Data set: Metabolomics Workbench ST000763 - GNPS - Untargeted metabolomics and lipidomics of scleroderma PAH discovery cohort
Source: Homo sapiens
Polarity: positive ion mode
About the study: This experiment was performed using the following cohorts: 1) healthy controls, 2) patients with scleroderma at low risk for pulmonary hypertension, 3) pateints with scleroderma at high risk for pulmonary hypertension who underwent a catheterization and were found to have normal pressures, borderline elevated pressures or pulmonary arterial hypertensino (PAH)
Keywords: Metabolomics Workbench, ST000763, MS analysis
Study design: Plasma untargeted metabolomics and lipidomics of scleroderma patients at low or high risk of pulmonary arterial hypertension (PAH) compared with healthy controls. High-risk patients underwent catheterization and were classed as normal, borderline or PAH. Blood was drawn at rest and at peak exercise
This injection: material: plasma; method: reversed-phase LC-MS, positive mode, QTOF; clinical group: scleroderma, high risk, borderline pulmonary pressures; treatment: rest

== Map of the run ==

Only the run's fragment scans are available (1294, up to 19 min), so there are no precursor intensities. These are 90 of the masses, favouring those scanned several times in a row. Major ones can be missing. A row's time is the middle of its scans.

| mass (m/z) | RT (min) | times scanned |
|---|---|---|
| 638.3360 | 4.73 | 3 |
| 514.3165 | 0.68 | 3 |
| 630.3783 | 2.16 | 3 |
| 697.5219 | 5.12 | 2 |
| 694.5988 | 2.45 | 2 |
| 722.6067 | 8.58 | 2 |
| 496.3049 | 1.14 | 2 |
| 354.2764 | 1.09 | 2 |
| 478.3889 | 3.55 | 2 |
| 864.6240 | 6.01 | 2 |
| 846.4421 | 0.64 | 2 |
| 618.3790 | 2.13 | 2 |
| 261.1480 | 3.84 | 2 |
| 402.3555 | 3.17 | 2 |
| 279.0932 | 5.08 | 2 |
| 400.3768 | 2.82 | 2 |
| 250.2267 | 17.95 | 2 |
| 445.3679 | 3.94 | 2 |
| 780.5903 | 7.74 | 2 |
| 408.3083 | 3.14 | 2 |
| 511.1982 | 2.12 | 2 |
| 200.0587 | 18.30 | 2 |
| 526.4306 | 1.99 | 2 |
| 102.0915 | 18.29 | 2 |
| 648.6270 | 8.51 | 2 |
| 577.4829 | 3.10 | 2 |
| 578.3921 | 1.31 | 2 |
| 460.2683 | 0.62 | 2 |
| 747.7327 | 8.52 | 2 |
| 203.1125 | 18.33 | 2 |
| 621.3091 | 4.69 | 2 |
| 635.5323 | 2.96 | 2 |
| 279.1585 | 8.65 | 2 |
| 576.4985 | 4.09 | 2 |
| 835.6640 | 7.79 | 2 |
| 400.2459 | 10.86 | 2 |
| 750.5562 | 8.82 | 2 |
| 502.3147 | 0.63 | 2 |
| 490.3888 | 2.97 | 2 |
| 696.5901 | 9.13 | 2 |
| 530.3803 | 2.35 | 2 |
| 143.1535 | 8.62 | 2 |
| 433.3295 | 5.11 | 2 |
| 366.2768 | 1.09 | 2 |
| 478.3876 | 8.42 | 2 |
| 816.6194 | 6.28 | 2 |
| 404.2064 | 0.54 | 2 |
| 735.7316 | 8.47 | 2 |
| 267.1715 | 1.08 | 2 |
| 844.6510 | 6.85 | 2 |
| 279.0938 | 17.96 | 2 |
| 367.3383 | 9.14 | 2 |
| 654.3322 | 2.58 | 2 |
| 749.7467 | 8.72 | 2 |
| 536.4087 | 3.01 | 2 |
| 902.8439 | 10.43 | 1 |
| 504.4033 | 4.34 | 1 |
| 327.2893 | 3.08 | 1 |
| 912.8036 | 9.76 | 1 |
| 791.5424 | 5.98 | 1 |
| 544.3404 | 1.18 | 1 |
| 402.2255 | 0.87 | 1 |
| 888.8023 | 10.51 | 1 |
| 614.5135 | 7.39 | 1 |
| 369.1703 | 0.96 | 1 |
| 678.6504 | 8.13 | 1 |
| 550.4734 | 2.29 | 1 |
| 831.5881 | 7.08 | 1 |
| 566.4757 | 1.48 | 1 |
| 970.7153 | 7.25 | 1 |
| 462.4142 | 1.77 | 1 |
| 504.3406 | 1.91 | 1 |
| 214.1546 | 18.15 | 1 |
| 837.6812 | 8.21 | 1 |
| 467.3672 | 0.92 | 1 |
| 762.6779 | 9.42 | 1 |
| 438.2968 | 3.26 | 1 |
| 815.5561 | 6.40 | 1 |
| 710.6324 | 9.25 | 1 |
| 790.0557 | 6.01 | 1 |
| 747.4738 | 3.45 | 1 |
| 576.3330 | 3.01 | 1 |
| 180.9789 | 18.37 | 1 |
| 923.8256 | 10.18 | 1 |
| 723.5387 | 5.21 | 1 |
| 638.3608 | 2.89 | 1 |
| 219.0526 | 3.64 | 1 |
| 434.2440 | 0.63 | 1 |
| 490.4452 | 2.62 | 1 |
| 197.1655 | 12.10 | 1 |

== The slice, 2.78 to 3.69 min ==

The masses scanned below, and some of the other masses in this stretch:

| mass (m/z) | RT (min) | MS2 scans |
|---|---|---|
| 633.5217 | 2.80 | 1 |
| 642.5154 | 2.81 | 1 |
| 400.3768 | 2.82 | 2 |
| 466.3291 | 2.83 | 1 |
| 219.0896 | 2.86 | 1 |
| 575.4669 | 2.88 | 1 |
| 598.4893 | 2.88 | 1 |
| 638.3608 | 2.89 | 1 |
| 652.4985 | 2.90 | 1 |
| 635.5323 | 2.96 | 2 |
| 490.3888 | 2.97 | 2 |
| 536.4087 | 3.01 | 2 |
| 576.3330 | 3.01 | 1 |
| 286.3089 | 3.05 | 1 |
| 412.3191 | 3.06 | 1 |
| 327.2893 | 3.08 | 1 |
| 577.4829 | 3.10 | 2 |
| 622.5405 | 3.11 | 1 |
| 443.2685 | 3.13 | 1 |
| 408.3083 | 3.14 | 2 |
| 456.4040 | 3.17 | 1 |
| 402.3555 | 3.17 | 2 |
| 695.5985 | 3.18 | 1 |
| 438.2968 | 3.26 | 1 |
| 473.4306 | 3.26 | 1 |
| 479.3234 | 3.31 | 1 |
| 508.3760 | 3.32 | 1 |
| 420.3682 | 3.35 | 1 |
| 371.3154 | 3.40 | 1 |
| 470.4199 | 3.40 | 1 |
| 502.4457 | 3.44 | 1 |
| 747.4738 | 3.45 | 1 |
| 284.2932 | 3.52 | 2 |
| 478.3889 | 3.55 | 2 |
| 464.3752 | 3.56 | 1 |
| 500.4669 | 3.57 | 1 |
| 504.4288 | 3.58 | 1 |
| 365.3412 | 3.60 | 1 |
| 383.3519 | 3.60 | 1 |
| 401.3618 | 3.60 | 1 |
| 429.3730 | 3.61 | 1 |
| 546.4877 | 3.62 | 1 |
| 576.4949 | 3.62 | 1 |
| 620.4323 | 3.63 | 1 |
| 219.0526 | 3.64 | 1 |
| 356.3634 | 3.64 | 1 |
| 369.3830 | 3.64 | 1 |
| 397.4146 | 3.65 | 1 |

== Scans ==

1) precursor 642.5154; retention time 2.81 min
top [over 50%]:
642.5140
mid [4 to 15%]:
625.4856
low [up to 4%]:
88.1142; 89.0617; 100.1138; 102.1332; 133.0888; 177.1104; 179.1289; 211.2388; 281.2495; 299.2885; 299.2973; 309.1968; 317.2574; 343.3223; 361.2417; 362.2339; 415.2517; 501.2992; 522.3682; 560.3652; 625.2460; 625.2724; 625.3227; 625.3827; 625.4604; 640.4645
[M+NH4]+ of C33H68O10; a weak lead is CCCCCCCCCCCCCCCOCCOCCOCCOCCOCCOCCOCCOCCOCCO or something close to it. Confidence 0.55. Likely class: Organooxygen compounds. A better scan would help confirm this.
Fragment ions: 179.1289 C8H19O4+ | 281.2495 C18H33O2+ | 343.3223 C21H43O3+ | 415.2517 C18H39O10+ | 625.4856 C33H69O10+ loss of NH3 | 642.5140 C33H72NO10+ precursor

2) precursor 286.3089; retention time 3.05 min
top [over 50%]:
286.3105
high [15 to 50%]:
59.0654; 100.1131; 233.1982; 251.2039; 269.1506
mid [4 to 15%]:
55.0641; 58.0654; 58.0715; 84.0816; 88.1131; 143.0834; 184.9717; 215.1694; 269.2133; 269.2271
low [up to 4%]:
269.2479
By mass alone: 84.0816 C5H10N+, 58.0654 C3H8N+. No confident formula. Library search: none.

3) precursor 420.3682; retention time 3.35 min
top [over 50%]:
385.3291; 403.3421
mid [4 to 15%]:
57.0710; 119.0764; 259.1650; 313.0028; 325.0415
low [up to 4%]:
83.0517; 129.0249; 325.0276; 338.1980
C23H50NO5+; most likely C23H46O5 as [M+NH4]+. No structure assigned. Confidence 0.94.
Fragment ions: 57.0710 C4H9+ | 385.3291 C23H45O4+ loss of H2O + NH3 | 403.3421 C23H47O5+ loss of NH3
Possible structures for C23H46O5 [M+NH4]+ (probability): [3-hydroxy-2,2-bis(hydroxymethyl)propyl] octadecanoate, CCCCCCCCCCCCCCCCCC(=O)OCC(CO)(CO)CO (7%) | CC(C)CCCCCCCCCCCCCCC(=O)OCC(CO)(CO)CO (5%) | none of these (88%)

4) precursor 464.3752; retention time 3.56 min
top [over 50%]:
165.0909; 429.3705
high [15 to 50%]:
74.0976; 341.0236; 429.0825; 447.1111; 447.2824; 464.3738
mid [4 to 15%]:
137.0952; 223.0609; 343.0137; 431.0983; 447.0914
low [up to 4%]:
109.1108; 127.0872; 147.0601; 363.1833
Tentative composition C28H50NO4+. A better scan would help confirm this.

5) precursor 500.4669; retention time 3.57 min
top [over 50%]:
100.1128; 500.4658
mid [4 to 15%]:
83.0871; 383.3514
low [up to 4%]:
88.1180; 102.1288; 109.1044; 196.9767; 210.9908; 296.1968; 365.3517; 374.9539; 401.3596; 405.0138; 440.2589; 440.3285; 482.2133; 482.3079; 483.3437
By mass alone: 102.1288 C6H16N+, 100.1128 C6H14N+. Ranked ion formulas (unconfirmed): C30H62NO4+ 0.42. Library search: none.

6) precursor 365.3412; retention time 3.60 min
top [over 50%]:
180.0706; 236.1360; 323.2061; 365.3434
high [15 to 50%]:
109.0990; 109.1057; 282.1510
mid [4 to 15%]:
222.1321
Tentative composition C24H45O2+. A better scan would help confirm this.

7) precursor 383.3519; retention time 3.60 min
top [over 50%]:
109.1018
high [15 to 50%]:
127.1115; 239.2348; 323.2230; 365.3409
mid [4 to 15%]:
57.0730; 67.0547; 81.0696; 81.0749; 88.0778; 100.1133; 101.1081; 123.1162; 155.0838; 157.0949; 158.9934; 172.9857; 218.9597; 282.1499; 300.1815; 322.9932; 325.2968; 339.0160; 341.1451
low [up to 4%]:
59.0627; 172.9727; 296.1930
Tentative composition C24H47O3+. A better scan would help confirm this. Confidence 0.76.
Fragment ions: 67.0547 C5H7+ | 81.0696 C6H9+ | 109.1018 C8H13+ | 123.1162 C9H15+ | 127.1115 C8H15O+ | 365.3409 C24H45O2+ loss of H2O

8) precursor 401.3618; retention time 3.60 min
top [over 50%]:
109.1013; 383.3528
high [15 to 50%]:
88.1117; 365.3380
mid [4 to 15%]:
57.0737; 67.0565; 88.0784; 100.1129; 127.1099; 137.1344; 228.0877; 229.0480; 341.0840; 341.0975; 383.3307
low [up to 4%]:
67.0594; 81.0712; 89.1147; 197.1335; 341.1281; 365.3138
Tentative composition C24H49O4+. This ion alone may not settle the call. Confidence 0.68.
Fragment ions: 109.1013 C8H13+ | 383.3528 C24H47O3+ loss of H2O

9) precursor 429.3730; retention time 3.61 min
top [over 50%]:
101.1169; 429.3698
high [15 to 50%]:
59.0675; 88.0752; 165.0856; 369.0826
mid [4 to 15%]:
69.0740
Tentative composition C29H49O2+. A better scan would help confirm this.

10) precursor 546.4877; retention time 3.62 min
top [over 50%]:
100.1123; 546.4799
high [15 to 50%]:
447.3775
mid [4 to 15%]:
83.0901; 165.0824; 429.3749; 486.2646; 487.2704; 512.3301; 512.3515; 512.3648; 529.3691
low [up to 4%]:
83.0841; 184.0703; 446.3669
By mass alone: 100.1123 C6H14N+. Ranked ion formulas (unconfirmed): C35H64NO3+ 0.22. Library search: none.

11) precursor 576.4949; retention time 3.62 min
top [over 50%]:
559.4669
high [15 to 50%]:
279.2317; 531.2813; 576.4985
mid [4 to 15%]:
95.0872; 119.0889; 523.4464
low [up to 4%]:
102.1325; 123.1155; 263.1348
Tentative composition C36H66NO4+. A better scan would help confirm this.

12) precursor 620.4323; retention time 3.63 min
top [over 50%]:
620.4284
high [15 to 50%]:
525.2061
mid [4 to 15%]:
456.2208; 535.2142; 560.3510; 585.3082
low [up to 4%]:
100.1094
Tentative composition C32H63NO8P+. A better scan would help confirm this.

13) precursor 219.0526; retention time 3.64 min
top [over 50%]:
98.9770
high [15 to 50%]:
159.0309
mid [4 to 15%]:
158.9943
Reads as metal adduct ion. Confidence 0.60.

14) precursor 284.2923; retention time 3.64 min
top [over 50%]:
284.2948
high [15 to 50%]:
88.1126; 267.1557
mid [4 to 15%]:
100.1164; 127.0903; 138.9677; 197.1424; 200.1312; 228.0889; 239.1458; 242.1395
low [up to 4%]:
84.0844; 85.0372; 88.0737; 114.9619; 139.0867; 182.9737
Tentative composition C18H38NO+. A better scan would help confirm this.

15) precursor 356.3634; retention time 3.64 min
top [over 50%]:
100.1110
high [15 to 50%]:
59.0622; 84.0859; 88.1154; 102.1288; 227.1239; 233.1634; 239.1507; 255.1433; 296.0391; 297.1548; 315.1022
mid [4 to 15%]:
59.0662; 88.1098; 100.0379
By mass alone: 102.1288 C6H16N+, 100.1110 C6H14N+. No confident formula. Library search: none.

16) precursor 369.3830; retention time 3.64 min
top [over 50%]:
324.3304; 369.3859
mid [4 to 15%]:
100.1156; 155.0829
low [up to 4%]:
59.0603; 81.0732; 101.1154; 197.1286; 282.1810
Composition C23H49N2O+; not identified further. A better scan would help confirm this.

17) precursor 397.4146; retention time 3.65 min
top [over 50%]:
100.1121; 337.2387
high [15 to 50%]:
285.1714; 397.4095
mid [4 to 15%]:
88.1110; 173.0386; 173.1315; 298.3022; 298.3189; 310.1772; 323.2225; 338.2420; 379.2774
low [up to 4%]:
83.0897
Composition C25H53N2O+; not identified further. A better scan would help confirm this.

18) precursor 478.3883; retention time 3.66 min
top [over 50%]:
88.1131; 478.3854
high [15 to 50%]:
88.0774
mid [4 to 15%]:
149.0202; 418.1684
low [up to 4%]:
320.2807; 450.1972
Composition C29H52NO4+; not identified further. A better scan would help confirm this. Confidence 0.96.
Fragment ions: 88.1131 C5H14N+ | 478.3854 C29H52NO4+ precursor

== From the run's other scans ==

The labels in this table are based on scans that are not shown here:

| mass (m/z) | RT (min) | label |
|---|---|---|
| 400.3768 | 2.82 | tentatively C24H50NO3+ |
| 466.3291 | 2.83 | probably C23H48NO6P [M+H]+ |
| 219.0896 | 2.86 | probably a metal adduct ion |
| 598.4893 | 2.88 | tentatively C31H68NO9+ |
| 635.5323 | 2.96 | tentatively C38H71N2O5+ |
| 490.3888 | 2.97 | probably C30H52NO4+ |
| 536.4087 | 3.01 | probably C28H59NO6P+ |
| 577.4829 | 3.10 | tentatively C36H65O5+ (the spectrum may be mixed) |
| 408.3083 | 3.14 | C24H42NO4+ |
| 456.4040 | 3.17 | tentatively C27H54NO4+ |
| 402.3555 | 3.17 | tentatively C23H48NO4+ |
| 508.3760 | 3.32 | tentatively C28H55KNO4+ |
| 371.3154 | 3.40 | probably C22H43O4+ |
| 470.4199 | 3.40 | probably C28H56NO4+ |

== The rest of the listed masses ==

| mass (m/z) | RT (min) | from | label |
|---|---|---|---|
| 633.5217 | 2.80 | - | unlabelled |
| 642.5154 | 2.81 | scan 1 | tentatively CCCCCCCCCCCCCCCOCCOCCOCCOCCOCCOCCOCCOCCOCCO or an isomer, C33H68O10 [M+NH4]+, usually a lab contaminant |
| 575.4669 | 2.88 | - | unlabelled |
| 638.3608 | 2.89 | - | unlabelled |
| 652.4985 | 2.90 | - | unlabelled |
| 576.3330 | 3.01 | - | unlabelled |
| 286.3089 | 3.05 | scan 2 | unlabelled |
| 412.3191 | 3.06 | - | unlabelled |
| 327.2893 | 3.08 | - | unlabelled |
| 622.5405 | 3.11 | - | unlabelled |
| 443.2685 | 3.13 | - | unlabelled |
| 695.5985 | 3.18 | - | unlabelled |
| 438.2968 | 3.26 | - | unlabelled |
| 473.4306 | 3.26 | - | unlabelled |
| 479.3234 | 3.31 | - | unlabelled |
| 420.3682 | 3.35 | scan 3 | probably C23H46O5 [M+NH4]+ |
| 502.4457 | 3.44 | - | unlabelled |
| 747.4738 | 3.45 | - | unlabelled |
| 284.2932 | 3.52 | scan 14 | tentatively C18H38NO+ |
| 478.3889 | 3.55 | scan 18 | probably C29H52NO4+ |
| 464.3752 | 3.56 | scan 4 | tentatively C28H50NO4+ |
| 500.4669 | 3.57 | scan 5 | unlabelled |
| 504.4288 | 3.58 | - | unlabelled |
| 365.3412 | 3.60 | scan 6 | tentatively C24H45O2+ |
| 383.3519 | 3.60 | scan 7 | tentatively C24H47O3+ |
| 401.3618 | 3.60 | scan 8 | tentatively C24H49O4+ |
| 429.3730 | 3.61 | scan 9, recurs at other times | tentatively C29H49O2+ (perhaps background, or a peak's tail) |
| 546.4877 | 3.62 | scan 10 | unlabelled |
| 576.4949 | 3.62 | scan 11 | tentatively C36H66NO4+ |
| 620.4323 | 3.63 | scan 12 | tentatively C32H63NO8P+ |
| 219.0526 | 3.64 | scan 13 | probably a metal adduct ion |
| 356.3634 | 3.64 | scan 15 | unlabelled |
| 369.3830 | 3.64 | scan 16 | probably C23H49N2O+ |
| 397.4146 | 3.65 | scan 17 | probably C25H53N2O+ |